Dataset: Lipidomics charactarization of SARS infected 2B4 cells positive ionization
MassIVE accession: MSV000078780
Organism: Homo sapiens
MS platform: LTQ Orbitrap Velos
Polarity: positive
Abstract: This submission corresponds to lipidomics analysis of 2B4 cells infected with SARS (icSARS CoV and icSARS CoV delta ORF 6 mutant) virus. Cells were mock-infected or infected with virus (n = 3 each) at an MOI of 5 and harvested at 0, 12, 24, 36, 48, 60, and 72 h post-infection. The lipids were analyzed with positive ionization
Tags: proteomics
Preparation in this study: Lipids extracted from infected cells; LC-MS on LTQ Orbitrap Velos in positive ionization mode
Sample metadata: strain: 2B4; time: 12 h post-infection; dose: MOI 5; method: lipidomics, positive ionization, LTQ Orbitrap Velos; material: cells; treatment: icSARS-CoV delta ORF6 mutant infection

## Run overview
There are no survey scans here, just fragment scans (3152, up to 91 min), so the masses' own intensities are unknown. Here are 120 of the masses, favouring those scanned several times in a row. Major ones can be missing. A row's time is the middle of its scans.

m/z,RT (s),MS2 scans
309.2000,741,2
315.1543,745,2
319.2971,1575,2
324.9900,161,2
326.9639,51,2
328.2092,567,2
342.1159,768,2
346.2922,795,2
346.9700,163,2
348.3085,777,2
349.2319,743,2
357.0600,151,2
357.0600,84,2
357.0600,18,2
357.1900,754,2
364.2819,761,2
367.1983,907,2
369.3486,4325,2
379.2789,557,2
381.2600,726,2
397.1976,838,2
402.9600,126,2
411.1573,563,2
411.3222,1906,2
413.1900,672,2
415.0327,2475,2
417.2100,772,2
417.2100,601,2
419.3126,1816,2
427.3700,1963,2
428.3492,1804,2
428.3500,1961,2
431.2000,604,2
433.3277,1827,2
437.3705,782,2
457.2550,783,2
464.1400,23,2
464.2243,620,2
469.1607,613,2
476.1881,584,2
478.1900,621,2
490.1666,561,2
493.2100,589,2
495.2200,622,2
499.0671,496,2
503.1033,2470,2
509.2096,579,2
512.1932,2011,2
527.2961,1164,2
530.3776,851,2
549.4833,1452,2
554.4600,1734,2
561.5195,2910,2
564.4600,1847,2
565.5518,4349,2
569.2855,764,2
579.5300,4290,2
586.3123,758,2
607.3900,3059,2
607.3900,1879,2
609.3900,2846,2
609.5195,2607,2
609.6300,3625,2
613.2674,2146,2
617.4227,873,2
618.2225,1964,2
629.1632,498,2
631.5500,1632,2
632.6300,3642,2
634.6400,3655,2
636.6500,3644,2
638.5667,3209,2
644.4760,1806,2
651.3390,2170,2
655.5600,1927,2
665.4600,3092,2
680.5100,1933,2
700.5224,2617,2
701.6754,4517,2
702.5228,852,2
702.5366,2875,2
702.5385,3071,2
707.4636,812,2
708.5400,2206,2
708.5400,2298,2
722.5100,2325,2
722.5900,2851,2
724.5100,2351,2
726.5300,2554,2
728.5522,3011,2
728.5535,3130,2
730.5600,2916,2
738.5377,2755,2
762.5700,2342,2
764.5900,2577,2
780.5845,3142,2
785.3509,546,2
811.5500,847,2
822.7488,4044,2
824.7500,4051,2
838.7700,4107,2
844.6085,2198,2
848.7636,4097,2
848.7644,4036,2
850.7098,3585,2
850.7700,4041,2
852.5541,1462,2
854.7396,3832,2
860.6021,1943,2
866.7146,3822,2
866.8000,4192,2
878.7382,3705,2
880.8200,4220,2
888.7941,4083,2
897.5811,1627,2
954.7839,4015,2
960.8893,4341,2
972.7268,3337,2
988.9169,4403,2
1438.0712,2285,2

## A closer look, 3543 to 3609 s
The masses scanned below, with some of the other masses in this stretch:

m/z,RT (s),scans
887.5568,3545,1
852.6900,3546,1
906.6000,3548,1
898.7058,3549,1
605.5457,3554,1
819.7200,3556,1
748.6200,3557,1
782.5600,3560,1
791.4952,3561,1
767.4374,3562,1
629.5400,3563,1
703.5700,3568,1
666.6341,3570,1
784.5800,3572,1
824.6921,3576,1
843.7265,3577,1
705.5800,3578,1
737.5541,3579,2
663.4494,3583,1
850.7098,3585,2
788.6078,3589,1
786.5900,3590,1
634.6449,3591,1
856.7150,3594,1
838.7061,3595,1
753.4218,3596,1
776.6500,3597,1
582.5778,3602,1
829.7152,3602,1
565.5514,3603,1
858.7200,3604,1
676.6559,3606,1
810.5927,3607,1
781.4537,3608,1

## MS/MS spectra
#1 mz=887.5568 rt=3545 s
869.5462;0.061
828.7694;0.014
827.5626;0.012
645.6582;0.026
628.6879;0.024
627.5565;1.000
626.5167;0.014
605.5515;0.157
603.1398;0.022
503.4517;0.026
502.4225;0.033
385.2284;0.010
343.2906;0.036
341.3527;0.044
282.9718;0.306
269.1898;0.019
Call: Ion C47H84O13P+, likely [M+H]+ of C47H83O13P; structure open. This scan alone may not settle the call. Estimated probability 0.78.
Fragment ions: 869.5462 C47H82O12P+ (H2O lost)

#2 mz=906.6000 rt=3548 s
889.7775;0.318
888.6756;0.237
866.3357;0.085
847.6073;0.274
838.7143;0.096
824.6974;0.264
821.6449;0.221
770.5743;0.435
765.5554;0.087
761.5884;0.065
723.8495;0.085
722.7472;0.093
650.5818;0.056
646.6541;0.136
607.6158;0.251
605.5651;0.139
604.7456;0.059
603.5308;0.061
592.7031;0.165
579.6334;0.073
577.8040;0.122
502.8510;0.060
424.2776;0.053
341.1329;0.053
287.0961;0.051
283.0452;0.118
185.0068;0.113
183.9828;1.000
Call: Best ion formula, uncertain: C47H89NO13P+. Estimated probability 0.56.
Fragment ions: 185.0068 C7H5O6+; 283.0452 C15H9NO5+•; 341.1329 C13H26O8P+; 424.2776 C20H43NO6P+; 603.5308 C39H71O4+; 607.6158 C44H79+; 761.5884 C46H81O8+; 770.5743 C43H80NO10+

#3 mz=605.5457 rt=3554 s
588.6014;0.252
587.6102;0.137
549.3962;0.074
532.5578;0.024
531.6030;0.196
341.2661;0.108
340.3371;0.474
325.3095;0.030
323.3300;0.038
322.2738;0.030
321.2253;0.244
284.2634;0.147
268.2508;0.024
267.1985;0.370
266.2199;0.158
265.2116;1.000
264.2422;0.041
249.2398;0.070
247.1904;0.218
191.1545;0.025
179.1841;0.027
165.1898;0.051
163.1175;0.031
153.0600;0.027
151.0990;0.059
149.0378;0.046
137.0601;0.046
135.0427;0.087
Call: Best ion formula, uncertain: C39H73O4+.

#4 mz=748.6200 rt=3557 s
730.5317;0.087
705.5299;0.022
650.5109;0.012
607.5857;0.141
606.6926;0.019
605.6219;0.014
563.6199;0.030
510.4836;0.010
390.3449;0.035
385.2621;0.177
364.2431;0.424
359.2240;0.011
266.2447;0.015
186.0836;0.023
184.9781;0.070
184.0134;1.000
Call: Best ion formula, uncertain: C42H87NO7P+. This scan alone may not settle the call.

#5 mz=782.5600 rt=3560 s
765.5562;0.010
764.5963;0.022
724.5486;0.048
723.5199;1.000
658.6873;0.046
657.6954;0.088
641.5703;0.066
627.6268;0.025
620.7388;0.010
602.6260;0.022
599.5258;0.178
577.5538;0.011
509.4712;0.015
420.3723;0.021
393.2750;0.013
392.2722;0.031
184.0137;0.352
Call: Best ion formula, uncertain: C42H82NNaO8P+. This scan alone may not settle the call.

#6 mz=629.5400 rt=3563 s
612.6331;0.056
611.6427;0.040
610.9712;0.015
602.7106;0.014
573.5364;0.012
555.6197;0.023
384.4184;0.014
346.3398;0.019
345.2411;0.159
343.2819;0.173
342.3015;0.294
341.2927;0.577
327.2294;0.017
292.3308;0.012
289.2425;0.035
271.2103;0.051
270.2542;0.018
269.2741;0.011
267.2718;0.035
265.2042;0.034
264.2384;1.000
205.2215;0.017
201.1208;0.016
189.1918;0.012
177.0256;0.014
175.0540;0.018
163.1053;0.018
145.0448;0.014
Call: Best ion formula, uncertain: C41H71O4+. The selected precursor is its M+2 isotope peak.

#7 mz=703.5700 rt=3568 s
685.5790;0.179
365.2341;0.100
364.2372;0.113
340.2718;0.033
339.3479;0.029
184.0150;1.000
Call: Candidate ion formulas, none certain: C39H80N2O6P+ 0.27.

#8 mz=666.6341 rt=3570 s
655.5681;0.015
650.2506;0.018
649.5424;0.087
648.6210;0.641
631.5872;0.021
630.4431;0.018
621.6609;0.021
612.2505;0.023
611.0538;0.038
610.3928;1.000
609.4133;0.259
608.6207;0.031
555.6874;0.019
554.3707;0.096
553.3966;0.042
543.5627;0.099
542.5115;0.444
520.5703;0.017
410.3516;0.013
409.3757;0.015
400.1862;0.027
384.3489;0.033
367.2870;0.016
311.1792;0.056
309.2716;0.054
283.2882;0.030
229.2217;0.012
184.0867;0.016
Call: Best ion formula, uncertain: C42H84NO4+.

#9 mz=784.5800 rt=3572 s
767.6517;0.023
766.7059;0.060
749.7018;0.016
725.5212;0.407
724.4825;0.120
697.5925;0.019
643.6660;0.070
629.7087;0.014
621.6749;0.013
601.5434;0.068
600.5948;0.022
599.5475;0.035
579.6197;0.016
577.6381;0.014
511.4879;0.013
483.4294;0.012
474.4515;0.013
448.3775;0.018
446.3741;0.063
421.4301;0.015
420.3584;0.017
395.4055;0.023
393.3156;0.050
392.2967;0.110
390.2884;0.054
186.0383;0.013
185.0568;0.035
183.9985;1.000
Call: A weak lead: PC 36:3, C44H82NO8P, [M+H]+. Estimated probability 0.57.
Fragment ions: 183.9985 C3H7NO6P+; 446.3741 C25H53NO3P+

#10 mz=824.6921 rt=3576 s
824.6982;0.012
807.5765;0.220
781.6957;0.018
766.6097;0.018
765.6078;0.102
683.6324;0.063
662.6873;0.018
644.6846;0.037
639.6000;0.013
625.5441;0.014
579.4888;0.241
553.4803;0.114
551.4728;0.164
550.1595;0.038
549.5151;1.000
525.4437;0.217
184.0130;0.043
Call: Best ion formula, uncertain: C49H94NO8+. This scan alone may not settle the call.

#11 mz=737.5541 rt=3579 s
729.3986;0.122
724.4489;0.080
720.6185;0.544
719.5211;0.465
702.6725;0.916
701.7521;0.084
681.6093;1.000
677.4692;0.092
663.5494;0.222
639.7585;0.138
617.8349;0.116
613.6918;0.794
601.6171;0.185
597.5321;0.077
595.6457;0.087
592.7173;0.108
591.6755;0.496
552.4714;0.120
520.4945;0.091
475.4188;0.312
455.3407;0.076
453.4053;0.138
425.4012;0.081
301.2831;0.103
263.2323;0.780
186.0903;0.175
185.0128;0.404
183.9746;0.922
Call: Best ion formula, uncertain: C42H78N2O6P+. This scan alone may not settle the call.

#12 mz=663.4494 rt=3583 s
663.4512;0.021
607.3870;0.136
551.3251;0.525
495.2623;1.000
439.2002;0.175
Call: [M+H]+ of C42H63O4P; probably Tris(2,4-di-tert-butylphenyl)phosphate, CC(C)(C)c1ccc(OP(=O)(Oc2ccc(C(C)(C)C)cc2C(C)(C)C)Oc2ccc(C(C)(C)C)cc2C(C)(C)C)c(C(C)(C)C)c1 or a near isomer. Estimated probability 0.75. Class: Organic phosphoric acids and derivatives.
Possible structures for C42H63O4P [M+H]+ (probability): Tris(2,4-di-tert-butylphenyl)phosphate, CC(C)(C)c1ccc(OP(=O)(Oc2ccc(C(C)(C)C)cc2C(C)(C)C)Oc2ccc(C(C)(C)C)cc2C(C)(C)C)c(C(C)(C)C)c1 0.40; tris(3,5-ditert-butylphenyl) phosphate, CC(C)(C)c1cc(OP(=O)(Oc2cc(C(C)(C)C)cc(C(C)(C)C)c2)Oc2cc(C(C)(C)C)cc(C(C)(C)C)c2)cc(C(C)(C)C)c1 0.04; other 0.56
Fragment ions: 439.2002 C26H32O4P+; 495.2623 C30H40O4P+; 551.3251 C34H48O4P+; 607.3870 C38H56O4P+ (C4H8 lost); 663.4512 C42H64O4P+ (precursor)

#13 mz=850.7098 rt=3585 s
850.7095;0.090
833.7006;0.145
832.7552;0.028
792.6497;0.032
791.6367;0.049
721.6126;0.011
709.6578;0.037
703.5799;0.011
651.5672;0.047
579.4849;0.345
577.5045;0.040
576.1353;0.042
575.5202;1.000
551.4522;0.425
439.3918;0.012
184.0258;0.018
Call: Best ion formula, uncertain: C51H96NO8+. This scan alone may not settle the call. Estimated probability 0.88.
Fragment ions: 551.4522 C33H61NO5+•; 575.5202 C34H71O6+; 791.6367 C48H87O8+ (C3H9N lost); 850.7095 C51H96NO8+ (precursor)

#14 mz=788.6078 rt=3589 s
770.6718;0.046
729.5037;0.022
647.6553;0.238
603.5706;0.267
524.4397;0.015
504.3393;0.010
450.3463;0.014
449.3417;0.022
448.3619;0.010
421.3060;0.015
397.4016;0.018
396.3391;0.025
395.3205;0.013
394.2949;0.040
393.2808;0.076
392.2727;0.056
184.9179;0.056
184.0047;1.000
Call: Best ion formula, uncertain: C44H87NO8P+. This scan alone may not settle the call.

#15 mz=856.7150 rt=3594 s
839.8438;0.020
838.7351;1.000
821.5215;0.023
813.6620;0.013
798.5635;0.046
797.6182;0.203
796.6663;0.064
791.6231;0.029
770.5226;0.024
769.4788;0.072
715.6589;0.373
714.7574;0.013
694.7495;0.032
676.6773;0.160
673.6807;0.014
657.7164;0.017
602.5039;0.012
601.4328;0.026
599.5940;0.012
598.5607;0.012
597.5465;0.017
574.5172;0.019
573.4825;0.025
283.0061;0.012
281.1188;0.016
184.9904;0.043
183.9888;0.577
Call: Best ion formula, uncertain: C50H98NO9+. This scan alone may not settle the call.

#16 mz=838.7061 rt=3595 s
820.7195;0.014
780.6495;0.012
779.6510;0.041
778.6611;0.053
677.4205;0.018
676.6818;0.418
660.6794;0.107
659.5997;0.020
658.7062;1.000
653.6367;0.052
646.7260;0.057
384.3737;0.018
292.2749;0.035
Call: The ion is C50H96NO8+. This scan alone may not settle the call.

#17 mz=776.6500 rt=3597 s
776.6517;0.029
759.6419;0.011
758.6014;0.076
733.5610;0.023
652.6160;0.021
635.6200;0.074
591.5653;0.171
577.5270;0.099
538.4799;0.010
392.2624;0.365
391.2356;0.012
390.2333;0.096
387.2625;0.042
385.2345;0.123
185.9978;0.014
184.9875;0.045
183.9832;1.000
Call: Best ion formula, uncertain: C44H91NO7P+. This scan alone may not settle the call. Some main peaks are unassigned, so the spectrum may be mixed.

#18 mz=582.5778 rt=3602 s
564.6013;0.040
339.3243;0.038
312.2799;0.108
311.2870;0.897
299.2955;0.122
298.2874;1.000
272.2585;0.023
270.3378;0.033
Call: The ion is C37H76NO3+. This scan alone may not settle the call.

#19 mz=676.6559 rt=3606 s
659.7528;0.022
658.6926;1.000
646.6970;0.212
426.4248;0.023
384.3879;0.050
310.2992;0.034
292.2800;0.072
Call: The ion is C44H86NO3+. This scan alone may not settle the call. Some main peaks are unassigned, so the spectrum may be mixed.

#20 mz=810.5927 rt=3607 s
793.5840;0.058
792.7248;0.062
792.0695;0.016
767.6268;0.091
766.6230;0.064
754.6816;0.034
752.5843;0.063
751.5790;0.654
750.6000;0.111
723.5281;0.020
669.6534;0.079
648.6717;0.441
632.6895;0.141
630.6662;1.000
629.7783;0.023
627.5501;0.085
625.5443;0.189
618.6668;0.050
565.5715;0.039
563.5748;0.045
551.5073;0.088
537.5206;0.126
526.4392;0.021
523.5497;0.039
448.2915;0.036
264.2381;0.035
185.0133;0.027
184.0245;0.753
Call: Best ion formula, uncertain: C44H86NNaO8P+. Estimated probability 0.65.
Fragment ions: 537.5206 C35H69O3+; 563.5748 C38H75O2+

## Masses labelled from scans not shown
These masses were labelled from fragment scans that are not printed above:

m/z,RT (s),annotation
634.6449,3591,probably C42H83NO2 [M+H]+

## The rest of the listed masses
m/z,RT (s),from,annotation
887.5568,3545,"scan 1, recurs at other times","probably C47H83O13P [M+H]+ (perhaps background, or a peak's tail)"
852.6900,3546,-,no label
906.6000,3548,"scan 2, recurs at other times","tentatively C47H89NO13P+ (perhaps background, or a peak's tail)"
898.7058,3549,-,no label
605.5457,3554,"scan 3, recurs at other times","tentatively C39H73O4+ (perhaps background, or a peak's tail)"
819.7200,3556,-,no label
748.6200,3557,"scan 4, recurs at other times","tentatively C42H87NO7P+ (perhaps background, or a peak's tail)"
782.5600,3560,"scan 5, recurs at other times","tentatively C42H82NNaO8P+ (perhaps background, or a peak's tail)"
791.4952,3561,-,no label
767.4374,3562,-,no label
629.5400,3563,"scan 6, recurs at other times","perhaps an isotope peak of C41H71O4+ (perhaps background, or a peak's tail)"
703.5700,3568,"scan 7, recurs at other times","no label (perhaps background, or a peak's tail)"
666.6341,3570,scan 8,tentatively C42H84NO4+
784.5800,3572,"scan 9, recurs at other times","tentatively PC 36:3, C44H82NO8P [M+H]+ (perhaps background, or a peak's tail)"
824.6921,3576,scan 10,tentatively C49H94NO8+
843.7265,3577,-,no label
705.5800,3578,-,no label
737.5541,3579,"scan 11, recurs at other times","tentatively C42H78N2O6P+ (perhaps background, or a peak's tail)"
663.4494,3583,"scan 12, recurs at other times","likely Tris(2,4-di-tert-butylphenyl)phosphate or an isomer, C42H63O4P [M+H]+, usually a lab contaminant (perhaps background, or a peak's tail)"
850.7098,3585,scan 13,tentatively C51H96NO8+
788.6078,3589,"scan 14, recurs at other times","tentatively C44H87NO8P+ (perhaps background, or a peak's tail)"
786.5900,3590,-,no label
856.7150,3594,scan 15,tentatively C50H98NO9+
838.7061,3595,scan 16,probably C50H96NO8+
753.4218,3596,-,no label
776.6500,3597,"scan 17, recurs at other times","tentatively C44H91NO7P+ (the spectrum may be mixed) (perhaps background, or a peak's tail)"
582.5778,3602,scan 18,probably C37H76NO3+
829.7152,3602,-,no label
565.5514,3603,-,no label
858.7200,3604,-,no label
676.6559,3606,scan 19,probably C44H86NO3+ (the spectrum may be mixed)
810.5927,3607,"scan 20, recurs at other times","tentatively C44H86NNaO8P+ (perhaps background, or a peak's tail)"
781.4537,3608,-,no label